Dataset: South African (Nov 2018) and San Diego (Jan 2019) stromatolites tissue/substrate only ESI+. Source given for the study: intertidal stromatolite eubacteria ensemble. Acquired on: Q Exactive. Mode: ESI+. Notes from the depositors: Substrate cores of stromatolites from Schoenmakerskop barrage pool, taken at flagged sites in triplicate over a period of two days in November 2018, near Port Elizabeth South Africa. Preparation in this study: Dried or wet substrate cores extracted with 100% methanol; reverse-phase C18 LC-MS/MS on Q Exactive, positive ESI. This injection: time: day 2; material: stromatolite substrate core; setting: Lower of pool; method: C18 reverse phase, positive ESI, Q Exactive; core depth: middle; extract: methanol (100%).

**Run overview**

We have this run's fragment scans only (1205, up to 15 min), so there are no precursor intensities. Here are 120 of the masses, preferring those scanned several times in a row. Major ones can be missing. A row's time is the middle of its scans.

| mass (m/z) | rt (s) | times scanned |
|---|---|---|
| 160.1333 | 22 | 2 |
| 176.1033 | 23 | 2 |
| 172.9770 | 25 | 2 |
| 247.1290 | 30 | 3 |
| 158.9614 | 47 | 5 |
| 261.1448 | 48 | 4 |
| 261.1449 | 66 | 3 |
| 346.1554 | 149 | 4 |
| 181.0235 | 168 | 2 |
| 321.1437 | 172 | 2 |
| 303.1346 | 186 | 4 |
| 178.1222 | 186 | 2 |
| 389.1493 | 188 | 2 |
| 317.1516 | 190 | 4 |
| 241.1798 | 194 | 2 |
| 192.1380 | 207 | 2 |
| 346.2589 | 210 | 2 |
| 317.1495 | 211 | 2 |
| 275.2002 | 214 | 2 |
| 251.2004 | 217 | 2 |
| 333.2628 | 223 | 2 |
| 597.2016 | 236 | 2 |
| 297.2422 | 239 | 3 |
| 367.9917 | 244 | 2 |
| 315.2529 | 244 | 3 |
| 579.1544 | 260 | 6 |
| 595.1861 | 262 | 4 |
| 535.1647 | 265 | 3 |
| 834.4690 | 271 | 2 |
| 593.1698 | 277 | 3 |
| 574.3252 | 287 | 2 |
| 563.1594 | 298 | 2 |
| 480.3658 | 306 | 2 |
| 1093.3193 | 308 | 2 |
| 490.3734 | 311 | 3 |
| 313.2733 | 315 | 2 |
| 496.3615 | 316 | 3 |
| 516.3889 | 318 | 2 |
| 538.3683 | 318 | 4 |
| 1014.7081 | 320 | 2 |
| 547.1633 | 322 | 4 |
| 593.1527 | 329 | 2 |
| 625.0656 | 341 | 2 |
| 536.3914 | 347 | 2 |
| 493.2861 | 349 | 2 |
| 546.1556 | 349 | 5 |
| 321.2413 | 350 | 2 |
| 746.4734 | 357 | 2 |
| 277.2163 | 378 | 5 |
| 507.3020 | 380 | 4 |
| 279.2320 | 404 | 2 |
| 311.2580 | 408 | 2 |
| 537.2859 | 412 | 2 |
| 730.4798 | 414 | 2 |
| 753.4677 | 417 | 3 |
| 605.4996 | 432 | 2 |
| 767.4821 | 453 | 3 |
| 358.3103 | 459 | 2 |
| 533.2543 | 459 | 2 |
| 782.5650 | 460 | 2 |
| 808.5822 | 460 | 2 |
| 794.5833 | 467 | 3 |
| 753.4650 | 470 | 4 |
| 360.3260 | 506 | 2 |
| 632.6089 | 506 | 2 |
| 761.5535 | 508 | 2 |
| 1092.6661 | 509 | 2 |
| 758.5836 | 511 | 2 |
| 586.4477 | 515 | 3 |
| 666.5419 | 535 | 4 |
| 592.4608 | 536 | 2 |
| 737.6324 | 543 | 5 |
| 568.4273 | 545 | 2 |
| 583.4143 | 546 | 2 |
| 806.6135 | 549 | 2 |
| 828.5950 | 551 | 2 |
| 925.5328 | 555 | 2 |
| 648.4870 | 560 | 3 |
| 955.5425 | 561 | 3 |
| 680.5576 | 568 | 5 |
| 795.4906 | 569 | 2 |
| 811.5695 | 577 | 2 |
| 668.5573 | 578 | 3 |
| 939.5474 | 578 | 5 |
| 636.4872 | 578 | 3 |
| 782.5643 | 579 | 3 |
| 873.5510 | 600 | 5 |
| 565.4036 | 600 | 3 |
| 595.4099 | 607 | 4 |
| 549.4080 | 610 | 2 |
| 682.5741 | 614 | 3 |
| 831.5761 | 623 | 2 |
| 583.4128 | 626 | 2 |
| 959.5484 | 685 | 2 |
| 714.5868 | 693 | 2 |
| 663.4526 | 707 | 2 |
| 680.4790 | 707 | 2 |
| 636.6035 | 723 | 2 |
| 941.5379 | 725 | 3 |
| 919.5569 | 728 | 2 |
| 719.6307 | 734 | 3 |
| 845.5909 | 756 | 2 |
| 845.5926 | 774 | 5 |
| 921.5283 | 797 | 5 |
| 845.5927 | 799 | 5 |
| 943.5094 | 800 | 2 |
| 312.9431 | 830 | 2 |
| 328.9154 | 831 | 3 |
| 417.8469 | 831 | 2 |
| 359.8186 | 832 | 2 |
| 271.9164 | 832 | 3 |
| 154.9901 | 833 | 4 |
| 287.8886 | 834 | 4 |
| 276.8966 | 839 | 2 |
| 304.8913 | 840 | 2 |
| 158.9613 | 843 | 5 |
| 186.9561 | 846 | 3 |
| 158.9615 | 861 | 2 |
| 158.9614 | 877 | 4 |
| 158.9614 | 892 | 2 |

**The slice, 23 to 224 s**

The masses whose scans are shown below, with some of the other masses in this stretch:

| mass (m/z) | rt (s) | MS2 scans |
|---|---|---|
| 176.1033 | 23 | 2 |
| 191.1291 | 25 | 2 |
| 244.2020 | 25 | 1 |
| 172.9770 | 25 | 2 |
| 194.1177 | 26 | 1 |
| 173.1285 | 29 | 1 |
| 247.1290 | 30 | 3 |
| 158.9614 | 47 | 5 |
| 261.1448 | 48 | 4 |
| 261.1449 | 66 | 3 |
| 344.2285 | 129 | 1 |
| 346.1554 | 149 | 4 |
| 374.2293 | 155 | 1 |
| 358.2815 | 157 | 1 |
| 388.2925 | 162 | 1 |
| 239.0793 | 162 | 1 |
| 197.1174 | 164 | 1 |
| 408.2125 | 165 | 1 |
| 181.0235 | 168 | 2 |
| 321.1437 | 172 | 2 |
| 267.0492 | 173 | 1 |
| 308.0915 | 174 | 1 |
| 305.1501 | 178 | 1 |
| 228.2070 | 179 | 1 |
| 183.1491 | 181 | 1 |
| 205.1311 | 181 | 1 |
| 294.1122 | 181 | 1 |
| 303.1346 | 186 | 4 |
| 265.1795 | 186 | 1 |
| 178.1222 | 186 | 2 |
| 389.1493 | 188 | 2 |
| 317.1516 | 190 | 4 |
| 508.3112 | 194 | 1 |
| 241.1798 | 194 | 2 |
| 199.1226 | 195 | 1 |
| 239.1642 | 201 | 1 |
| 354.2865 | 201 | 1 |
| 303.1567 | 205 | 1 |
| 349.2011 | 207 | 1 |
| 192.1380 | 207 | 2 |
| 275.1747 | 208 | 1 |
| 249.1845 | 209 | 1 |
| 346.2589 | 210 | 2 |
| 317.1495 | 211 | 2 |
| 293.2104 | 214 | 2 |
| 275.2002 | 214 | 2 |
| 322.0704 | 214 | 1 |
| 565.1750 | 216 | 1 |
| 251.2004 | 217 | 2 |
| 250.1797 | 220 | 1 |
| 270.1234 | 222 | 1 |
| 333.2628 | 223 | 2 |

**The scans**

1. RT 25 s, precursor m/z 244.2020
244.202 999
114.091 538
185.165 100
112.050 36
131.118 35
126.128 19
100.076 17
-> The ion is C12H26N3O2+. Confidence 1.00.
Fragment ions:
- m/z 112.050 C4H6N3O+
- m/z 114.091 C6H12NO+
- m/z 131.118 C6H15N2O+
- m/z 185.165 C10H21N2O+ (loss of C2H5NO)
- m/z 244.202 precursor

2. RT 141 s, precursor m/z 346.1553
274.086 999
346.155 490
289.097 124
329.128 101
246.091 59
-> Ion C21H20N3O2+, likely [M+H]+ of C21H19N3O2; structure open. Confidence 0.72.
Fragment ions:
- m/z 246.091 C17H12NO+
- m/z 274.086 C18H12NO2+ (loss of C3H8N2)
- m/z 289.097 C18H13N2O2+ (loss of C3H7N)
- m/z 329.128 C21H17N2O2+ (loss of NH3)
- m/z 346.155 precursor

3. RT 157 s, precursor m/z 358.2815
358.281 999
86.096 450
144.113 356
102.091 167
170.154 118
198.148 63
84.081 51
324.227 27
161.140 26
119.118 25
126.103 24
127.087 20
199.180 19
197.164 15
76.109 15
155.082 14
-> Ion C17H36N5O3+, likely [M+H]+ of C17H35N5O3; structure open. Confidence 0.96.
Possible structures for C17H35N5O3 [M+H]+ (probability):
- CC(C)CC(=O)NC(CC(C)C)C(=O)NC(CO)CCCNC(=N)N (in silico) 0.13
- CCC(C)C(NC(=O)CC(C)C)C(=O)NC(CO)CCCNC(=N)N (in silico) 0.03
- not listed 0.84
Fragment ions:
- m/z 84.081 C5H10N+
- m/z 86.096 C5H12N+
- m/z 102.091 C5H12NO+
- m/z 119.118 C5H15N2O+
- m/z 126.103 C6H12N3+
- m/z 127.087 C6H11N2O+
- m/z 144.113 C6H14N3O+
- m/z 161.140 C6H17N4O+
- m/z 170.154 C10H20NO+
- m/z 198.148 C11H20NO2+
- m/z 199.180 C11H23N2O+
- m/z 358.281 precursor

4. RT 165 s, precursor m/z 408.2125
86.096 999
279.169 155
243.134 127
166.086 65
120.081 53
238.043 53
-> Ion C20H30N3O6+, likely [M+H]+ of C20H29N3O6; structure open. Confidence 0.99. Likely class: Carboxylic acids and derivatives.
Possible structures for C20H29N3O6 [M+H]+ (probability):
- CC(C)CC(NC(=O)CCC(N)C(=O)O)C(=O)NC(Cc1ccccc1)C(=O)O (in silico) 0.20
- CCC(C)C(NC(=O)CCC(N)C(=O)O)C(=O)NC(Cc1ccccc1)C(=O)O 0.12
- not listed 0.68
Fragment ions:
- m/z 86.096 C5H12N+
- m/z 120.081 C8H10N+
- m/z 166.086 C9H12NO2+
- m/z 243.134 C11H19N2O4+
- m/z 279.169 C15H23N2O3+

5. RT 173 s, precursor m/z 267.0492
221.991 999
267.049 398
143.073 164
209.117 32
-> Ion C12H16BrN2+, likely [M+H]+ of C12H15BrN2; structure open. Confidence 0.99.
Possible structures for C12H15BrN2 [M+H]+ (probability):
- 5-Bromo-DMT, CN(C)CCc1c[nH]c2ccc(Br)cc12 0.25
- 2-(6-bromo-1H-indol-3-yl)-N,N-dimethylethanamine, CN(C)CCc1c[nH]c2cc(Br)ccc12 0.07
- not listed 0.68
Fragment ions:
- m/z 143.073 C10H9N+•
- m/z 221.991 C10H9BrN+ (loss of C2H7N)
- m/z 267.049 precursor

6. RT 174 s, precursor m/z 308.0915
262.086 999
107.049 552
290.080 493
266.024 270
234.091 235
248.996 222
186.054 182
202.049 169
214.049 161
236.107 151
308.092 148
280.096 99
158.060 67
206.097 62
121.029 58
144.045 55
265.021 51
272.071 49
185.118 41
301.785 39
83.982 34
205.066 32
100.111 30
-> Ion C18H14NO4+, likely [M+H]+ of C18H13NO4; structure open. Confidence 0.76.
Fragment ions:
- m/z 107.049 C7H7O+
- m/z 121.029 C7H5O2+
- m/z 144.045 C9H6NO+
- m/z 158.060 C10H8NO+
- m/z 186.054 C11H8NO2+
- m/z 202.049 C11H8NO3+
- m/z 206.097 C15H12N+
- m/z 214.049 C12H8NO3+ (loss of C6H6O)
- m/z 234.091 C16H12NO+ (loss of C2H2O3)
- m/z 236.107 C16H14NO+ (loss of C2O3)
- m/z 262.086 C17H12NO2+ (loss of CH2O2)
- m/z 272.071 C18H10NO2+ (loss of 2 H2O)
- m/z 280.096 C17H14NO3+ (loss of CO)
- m/z 290.080 C18H12NO3+ (loss of H2O)
- m/z 308.092 precursor

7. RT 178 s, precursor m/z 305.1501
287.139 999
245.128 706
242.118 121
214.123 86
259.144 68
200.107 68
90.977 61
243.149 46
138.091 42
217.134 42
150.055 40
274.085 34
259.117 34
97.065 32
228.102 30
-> Ion C16H21N2O4+, likely [M+H]+ of C16H20N2O4; structure open. Confidence 0.98.
Possible structures for C16H20N2O4 [M+H]+ (probability):
- CCC1=C(C=C2NC(=O)C(CCC(=O)O)=C2C)NC(=O)C1C 0.15
- CCC1C(=O)NC(C=C2NC(=O)C(CCC(=O)O)=C2C)=C1C 0.14
- not listed 0.71
Fragment ions:
- m/z 138.091 C8H12NO+
- m/z 150.055 C8H8NO2+
- m/z 200.107 C13H14NO+
- m/z 214.123 C14H16NO+ (loss of C2H5NO3)
- m/z 217.134 C13H17N2O+ (loss of C3H4O3)
- m/z 242.118 C15H16NO2+ (loss of CH5NO2)
- m/z 243.149 C15H19N2O+ (loss of CH2O3)
- m/z 245.128 C14H17N2O2+ (loss of C2H4O2)
- m/z 259.144 C15H19N2O2+ (loss of CH2O2)
- m/z 287.139 C16H19N2O3+ (loss of H2O)

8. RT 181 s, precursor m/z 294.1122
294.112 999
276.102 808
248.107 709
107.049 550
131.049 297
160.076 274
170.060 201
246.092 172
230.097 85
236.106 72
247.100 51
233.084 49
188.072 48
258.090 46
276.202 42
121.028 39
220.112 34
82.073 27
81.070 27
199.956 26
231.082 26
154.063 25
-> Ion C18H16NO3+, likely [M+H]+ of C18H15NO3; structure open. Confidence 0.86.
Fragment ions:
- m/z 107.049 C7H7O+
- m/z 121.028 C7H5O2+
- m/z 131.049 C9H7O+
- m/z 160.076 C10H10NO+
- m/z 170.060 C11H8NO+
- m/z 220.112 C16H14N+ (loss of C2H2O3)
- m/z 230.097 C17H12N+ (loss of CH2O2 + H2O)
- m/z 236.106 C16H14NO+ (loss of C2H2O2)
- m/z 246.092 C17H12NO+ (loss of CH4O2)
- m/z 248.107 C17H14NO+ (loss of CH2O2)
- m/z 258.090 C18H12NO+ (loss of 2 H2O)
- m/z 276.102 C18H14NO2+ (loss of H2O)
- m/z 294.112 precursor

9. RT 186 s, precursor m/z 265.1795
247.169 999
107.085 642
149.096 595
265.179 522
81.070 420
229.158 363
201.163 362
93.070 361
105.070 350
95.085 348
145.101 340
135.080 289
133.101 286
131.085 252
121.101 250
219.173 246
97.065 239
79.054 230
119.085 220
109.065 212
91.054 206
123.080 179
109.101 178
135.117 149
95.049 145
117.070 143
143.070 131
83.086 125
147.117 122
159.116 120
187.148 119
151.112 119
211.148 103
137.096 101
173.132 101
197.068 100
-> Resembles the [M+H-2H2O]+ spectrum of FA 18:2;O3 (m/z 293.2111); the precursor differs by -C2H4. That gives C16H25O3+. The scaffold is a hypothesis.
Fragment ions:
- m/z 79.054 C6H7+
- m/z 81.070 C6H9+
- m/z 83.086 C6H11+
- m/z 91.054 C7H7+
- m/z 93.070 C7H9+
- m/z 95.049 C6H7O+
- m/z 95.085 C7H11+
- m/z 97.065 C6H9O+
- m/z 105.070 C8H9+
- m/z 107.085 C8H11+
- m/z 109.065 C7H9O+
- m/z 109.101 C8H13+
- m/z 117.070 C9H9+
- m/z 119.085 C9H11+
- m/z 121.101 C9H13+
- m/z 123.080 C8H11O+
- m/z 131.085 C10H11+
- m/z 133.101 C10H13+
- m/z 135.080 C9H11O+
- m/z 135.117 C10H15+
- m/z 137.096 C9H13O+
- m/z 145.101 C11H13+
- m/z 147.117 C11H15+
- m/z 149.096 C10H13O+
- m/z 151.112 C10H15O+
- m/z 159.116 C12H15+
- m/z 173.132 C13H17+ (loss of C3H8O3)
- m/z 201.163 C15H21+ (loss of CH2O2 + H2O)
- m/z 211.148 C16H19+ (loss of 3 H2O)
- m/z 219.173 C15H23O+ (loss of CH2O2)
- m/z 229.158 C16H21O+ (loss of 2 H2O)
- m/z 247.169 C16H23O2+ (loss of H2O)
- m/z 265.179 precursor

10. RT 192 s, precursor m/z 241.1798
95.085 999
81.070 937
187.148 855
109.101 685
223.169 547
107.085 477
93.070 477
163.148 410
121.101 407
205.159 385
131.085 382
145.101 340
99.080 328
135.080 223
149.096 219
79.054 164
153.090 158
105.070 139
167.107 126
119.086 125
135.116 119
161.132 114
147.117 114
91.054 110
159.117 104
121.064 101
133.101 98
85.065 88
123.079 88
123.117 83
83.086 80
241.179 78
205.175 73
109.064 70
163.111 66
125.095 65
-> The ion is C14H25O3+. Confidence 1.00.
Fragment ions:
- m/z 79.054 C6H7+
- m/z 81.070 C6H9+
- m/z 83.086 C6H11+
- m/z 85.065 C5H9O+
- m/z 91.054 C7H7+
- m/z 93.070 C7H9+
- m/z 95.085 C7H11+
- m/z 99.080 C6H11O+
- m/z 105.070 C8H9+
- m/z 107.085 C8H11+
- m/z 109.064 C7H9O+
- m/z 109.101 C8H13+
- m/z 119.086 C9H11+
- m/z 121.064 C8H9O+
- m/z 121.101 C9H13+
- m/z 123.079 C8H11O+
- m/z 123.117 C9H15+
- m/z 125.095 C8H13O+
- m/z 131.085 C10H11+
- m/z 135.116 C10H15+
- m/z 145.101 C11H13+
- m/z 147.117 C11H15+
- m/z 153.090 C9H13O2+ (loss of C5H12O)
- m/z 159.117 C12H15+
- m/z 161.132 C12H17+
- m/z 163.111 C11H15O+
- m/z 163.148 C12H19+ (loss of C2H6O3)
- m/z 167.107 C10H15O2+ (loss of C4H10O)
- m/z 187.148 C14H19+ (loss of 3 H2O)
- m/z 205.159 C14H21O+ (loss of 2 H2O)
- m/z 223.169 C14H23O2+ (loss of H2O)
- m/z 241.179 precursor

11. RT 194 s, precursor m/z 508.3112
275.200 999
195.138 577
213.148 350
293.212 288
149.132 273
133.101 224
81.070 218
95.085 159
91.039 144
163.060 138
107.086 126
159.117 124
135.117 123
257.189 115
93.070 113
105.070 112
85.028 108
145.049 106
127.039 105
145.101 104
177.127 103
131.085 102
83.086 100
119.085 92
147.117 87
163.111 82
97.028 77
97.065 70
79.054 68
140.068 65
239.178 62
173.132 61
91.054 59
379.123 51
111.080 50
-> Ion C24H46NO10+, likely [M+NH4]+ of C24H42O10; structure open. Confidence 0.96.
Fragment ions:
- m/z 79.054 C6H7+
- m/z 81.070 C6H9+
- m/z 83.086 C6H11+
- m/z 85.028 C4H5O2+
- m/z 91.039 C3H7O3+
- m/z 91.054 C7H7+
- m/z 93.070 C7H9+
- m/z 95.085 C7H11+
- m/z 97.028 C5H5O2+
- m/z 97.065 C6H9O+
- m/z 105.070 C8H9+
- m/z 107.086 C8H11+
- m/z 111.080 C7H11O+
- m/z 119.085 C9H11+
- m/z 127.039 C6H7O3+
- m/z 131.085 C10H11+
- m/z 133.101 C10H13+
- m/z 135.117 C10H15+
- m/z 145.049 C6H9O4+
- m/z 145.101 C11H13+
- m/z 147.117 C11H15+
- m/z 149.132 C11H17+
- m/z 159.117 C12H15+
- m/z 163.060 C6H11O5+
- m/z 163.111 C11H15O+
- m/z 173.132 C13H17+
- m/z 177.127 C12H17O+
- m/z 195.138 C12H19O2+
- m/z 213.148 C12H21O3+
- m/z 257.189 C18H25O+
- m/z 275.200 C18H27O2+

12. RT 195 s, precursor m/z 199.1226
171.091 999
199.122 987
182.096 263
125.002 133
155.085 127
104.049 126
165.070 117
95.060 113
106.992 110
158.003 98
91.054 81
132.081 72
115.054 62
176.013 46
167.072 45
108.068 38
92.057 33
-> The ion is C13H15N2+. Confidence 0.96.
Fragment ions:
- m/z 91.054 C7H7+
- m/z 95.060 C5H7N2+
- m/z 104.049 C7H6N+ (loss of C6H9N)
- m/z 115.054 C9H7+ (loss of C4H8N2)
- m/z 132.081 C9H10N+ (loss of C4H5N)
- m/z 155.085 C12H11+ (loss of CH4N2)
- m/z 171.091 C11H11N2+ (loss of C2H4)
- m/z 182.096 C13H12N+ (loss of NH3)
- m/z 199.122 precursor

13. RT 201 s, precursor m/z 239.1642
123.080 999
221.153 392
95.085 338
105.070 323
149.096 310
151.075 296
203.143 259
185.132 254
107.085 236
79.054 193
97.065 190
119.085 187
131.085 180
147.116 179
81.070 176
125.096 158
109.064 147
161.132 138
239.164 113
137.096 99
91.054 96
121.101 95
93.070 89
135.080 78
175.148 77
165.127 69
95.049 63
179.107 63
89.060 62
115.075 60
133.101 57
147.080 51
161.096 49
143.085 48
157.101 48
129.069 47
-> Ion C14H23O3+, likely [M+H]+ of C14H22O3; structure open. Confidence 0.85.
Fragment ions:
- m/z 79.054 C6H7+
- m/z 81.070 C6H9+
- m/z 91.054 C7H7+
- m/z 93.070 C7H9+
- m/z 95.049 C6H7O+
- m/z 95.085 C7H11+
- m/z 97.065 C6H9O+
- m/z 105.070 C8H9+
- m/z 107.085 C8H11+
- m/z 109.064 C7H9O+
- m/z 115.075 C6H11O2+
- m/z 119.085 C9H11+
- m/z 121.101 C9H13+
- m/z 123.080 C8H11O+
- m/z 125.096 C8H13O+
- m/z 129.069 C10H9+
- m/z 131.085 C10H11+
- m/z 133.101 C10H13+
- m/z 135.080 C9H11O+
- m/z 137.096 C9H13O+
- m/z 143.085 C11H11+
- m/z 147.116 C11H15+ (loss of C3H8O3)
- m/z 149.096 C10H13O+ (loss of C4H10O2)
- m/z 151.075 C9H11O2+ (loss of C5H12O)
- m/z 157.101 C12H13+
- m/z 161.096 C11H13O+
- m/z 161.132 C12H17+ (loss of C2H6O3)
- m/z 165.127 C11H17O+ (loss of C3H6O2)
- m/z 175.148 C13H19+ (loss of CH2O2 + H2O)
- m/z 179.107 C11H15O2+ (loss of C3H8O)
- m/z 185.132 C14H17+ (loss of 3 H2O)
- m/z 203.143 C14H19O+ (loss of 2 H2O)
- m/z 221.153 C14H21O2+ (loss of H2O)
- m/z 239.164 precursor

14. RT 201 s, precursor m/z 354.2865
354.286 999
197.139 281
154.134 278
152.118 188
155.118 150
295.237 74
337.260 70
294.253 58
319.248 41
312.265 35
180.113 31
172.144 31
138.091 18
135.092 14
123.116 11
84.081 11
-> Formula only (level 4): C18H35N5O2, [M+H]+.
Fragment ions:
- m/z 135.092 C8H11N2+
- m/z 138.091 C8H12NO+
- m/z 152.118 C8H14N3+
- m/z 154.134 C8H16N3+
- m/z 155.118 C8H15N2O+
- m/z 172.144 C8H18N3O+
- m/z 180.113 C9H14N3O+
- m/z 197.139 C9H17N4O+
- m/z 294.253 C17H32N3O+ (loss of CH4N2O)
- m/z 295.237 C17H31N2O2+ (loss of CH5N3)
- m/z 312.265 C17H34N3O2+ (loss of CH2N2)
- m/z 319.248 C18H31N4O+ (loss of H2O + NH3)
- m/z 337.260 C18H33N4O2+ (loss of NH3)
- m/z 354.286 precursor

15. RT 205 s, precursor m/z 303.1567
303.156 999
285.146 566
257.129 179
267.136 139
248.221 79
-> The ion is C16H24NaO4+. Confidence 0.93.
Fragment ions:
- m/z 285.146 C16H22NaO3+ (loss of H2O)
- m/z 303.156 precursor

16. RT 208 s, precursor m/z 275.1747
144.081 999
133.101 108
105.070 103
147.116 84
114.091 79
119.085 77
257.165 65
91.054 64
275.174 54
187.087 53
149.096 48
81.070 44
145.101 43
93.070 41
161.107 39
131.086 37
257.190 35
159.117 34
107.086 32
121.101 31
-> Ion C16H23N2O2+, likely [M+H]+ of C16H22N2O2; structure open. Confidence 0.97.
Possible structures for C16H22N2O2 [M+H]+ (probability):
- CCCC(O)CC(=O)NCCc1c[nH]c2ccccc12 (in silico) 0.14
- 3-hydroxy-N-[2-(1H-indol-3-yl)ethyl]-4-methylpentanamide, CC(C)C(O)CC(=O)NCCc1c[nH]c2ccccc12 (in silico) 0.07
- 6-hydroxy-N-[2-(1H-indol-3-yl)ethyl]hexanamide, O=C(CCCCCO)NCCc1c[nH]c2ccccc12 0.04
- not listed 0.75
Fragment ions:
- m/z 81.070 C6H9+
- m/z 91.054 C7H7+
- m/z 93.070 C7H9+
- m/z 105.070 C8H9+
- m/z 114.091 C6H12NO+
- m/z 119.085 C9H11+
- m/z 133.101 C10H13+
- m/z 144.081 C10H10N+
- m/z 145.101 C11H13+
- m/z 147.116 C11H15+
- m/z 149.096 C10H13O+
- m/z 187.087 C11H11N2O+ (loss of C5H12O)
- m/z 257.165 C16H21N2O+ (loss of H2O)
- m/z 275.174 precursor

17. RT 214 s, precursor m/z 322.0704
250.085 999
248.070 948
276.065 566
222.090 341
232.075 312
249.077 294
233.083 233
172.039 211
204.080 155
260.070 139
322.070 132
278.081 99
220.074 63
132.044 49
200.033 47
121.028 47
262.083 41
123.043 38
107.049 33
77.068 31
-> Ion C18H12NO5+, likely [M+H]+ of C18H11NO5; structure open. Confidence 0.92.
Fragment ions:
- m/z 121.028 C7H5O2+
- m/z 132.044 C8H6NO+
- m/z 172.039 C10H6NO2+
- m/z 200.033 C11H6NO3+
- m/z 204.080 C15H10N+
- m/z 222.090 C15H12NO+ (loss of C3O4)
- m/z 232.075 C16H10NO+ (loss of C2H2O4)
- m/z 233.083 C16H11NO+•
- m/z 248.070 C16H10NO2+ (loss of C2H2O3)
- m/z 249.077 C16H11NO2+•
- m/z 250.085 C16H12NO2+ (loss of C2O3)
- m/z 260.070 C17H10NO2+ (loss of CH2O3)
- m/z 276.065 C17H10NO3+ (loss of CH2O2)
- m/z 278.081 C17H12NO3+ (loss of CO2)
- m/z 322.070 precursor

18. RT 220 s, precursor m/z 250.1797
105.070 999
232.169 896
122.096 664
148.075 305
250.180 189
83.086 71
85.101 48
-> Level 3: related to the [M+H]+ ion of 3-hydroxypentanoyl phenethylamine, CCC(O)CC(=O)NCCc1ccccc1, with +C2H4 (+28.0313 Da). So [M+H]+ of C15H23NO2.
Fragment ions:
- m/z 83.086 C6H11+
- m/z 105.070 C8H9+
- m/z 122.096 C8H12N+
- m/z 148.075 C9H10NO+
- m/z 232.169 C15H22NO+ (loss of H2O)
- m/z 250.180 precursor

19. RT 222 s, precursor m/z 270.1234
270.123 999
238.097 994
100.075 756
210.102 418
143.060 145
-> Ion C15H16N3O2+, likely [M+H]+ of C15H15N3O2; structure open. Confidence 0.76.
Fragment ions:
- m/z 100.075 C5H10NO+
- m/z 143.060 C9H7N2+
- m/z 210.102 C13H12N3+ (loss of C2H4O2)
- m/z 238.097 C14H12N3O+ (loss of CH4O)
- m/z 270.123 precursor

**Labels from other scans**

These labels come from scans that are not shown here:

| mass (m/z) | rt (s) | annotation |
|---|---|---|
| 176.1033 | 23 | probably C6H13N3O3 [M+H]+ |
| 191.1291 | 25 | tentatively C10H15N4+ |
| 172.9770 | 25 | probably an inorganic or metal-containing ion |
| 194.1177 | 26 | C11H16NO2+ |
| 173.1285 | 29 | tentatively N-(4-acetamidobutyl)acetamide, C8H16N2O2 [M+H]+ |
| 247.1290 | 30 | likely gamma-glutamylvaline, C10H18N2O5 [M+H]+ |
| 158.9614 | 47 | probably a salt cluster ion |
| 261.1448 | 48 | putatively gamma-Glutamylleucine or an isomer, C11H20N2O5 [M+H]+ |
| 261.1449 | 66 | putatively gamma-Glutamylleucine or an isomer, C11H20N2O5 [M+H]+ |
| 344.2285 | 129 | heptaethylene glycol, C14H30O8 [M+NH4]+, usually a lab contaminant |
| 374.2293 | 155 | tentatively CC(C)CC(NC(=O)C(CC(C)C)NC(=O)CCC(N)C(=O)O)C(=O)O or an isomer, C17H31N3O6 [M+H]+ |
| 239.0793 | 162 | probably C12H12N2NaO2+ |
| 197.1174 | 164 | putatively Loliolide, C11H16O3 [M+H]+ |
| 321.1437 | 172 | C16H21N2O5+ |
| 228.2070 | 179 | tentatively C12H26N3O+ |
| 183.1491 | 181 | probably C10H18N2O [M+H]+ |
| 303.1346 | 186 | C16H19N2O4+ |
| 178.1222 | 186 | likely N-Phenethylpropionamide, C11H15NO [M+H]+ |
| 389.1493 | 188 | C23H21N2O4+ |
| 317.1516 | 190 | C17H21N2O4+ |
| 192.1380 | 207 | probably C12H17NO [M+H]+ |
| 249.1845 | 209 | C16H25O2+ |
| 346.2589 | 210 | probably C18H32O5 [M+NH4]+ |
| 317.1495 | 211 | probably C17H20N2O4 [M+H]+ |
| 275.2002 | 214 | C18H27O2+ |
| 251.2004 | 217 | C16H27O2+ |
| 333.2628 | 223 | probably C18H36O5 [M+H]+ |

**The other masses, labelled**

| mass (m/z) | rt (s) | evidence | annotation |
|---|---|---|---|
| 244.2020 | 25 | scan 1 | C12H26N3O2+ |
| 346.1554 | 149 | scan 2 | probably C21H19N3O2 [M+H]+ |
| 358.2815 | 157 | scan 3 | probably C17H35N5O3 [M+H]+ |
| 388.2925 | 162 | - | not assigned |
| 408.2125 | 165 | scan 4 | probably C20H29N3O6 [M+H]+ |
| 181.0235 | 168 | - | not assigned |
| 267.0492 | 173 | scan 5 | probably C12H15BrN2 [M+H]+ |
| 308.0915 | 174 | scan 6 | probably C18H13NO4 [M+H]+ |
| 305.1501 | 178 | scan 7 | probably C16H20N2O4 [M+H]+ |
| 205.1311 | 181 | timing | probably [M+Na]+ of the molecule that gives 183.1491 (C10H18N2O) |
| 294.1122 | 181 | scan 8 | probably C18H15NO3 [M+H]+ |
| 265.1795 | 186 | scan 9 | C16H25O3+ |
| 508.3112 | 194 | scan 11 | probably C24H42O10 [M+NH4]+ |
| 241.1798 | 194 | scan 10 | C14H25O3+ |
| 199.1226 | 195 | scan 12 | C13H15N2+ |
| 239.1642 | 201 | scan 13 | probably C14H22O3 [M+H]+ |
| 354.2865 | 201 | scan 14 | probably C18H35N5O2 [M+H]+ |
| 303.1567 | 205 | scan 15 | C16H24NaO4+ |
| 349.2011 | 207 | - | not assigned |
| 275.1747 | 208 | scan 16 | probably C16H22N2O2 [M+H]+ |
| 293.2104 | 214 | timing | probably [M+H-2H2O]+ of the molecule that gives 346.2589 (C18H32O5) |
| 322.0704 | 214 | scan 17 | probably C18H11NO5 [M+H]+ |
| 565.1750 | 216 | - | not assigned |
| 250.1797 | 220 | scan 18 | probably C15H23NO2 [M+H]+ |
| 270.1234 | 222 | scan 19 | probably C15H15N3O2 [M+H]+ |

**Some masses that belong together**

- At 181 s, 2 masses probably come from one molecule, C10H18N2O: 183.1491 [M+H]+ and 205.1311 [M+Na]+.
- At 210 s, 2 masses probably come from one molecule, C18H32O5: 346.2589 [M+NH4]+ and 293.2104 [M+H-2H2O]+.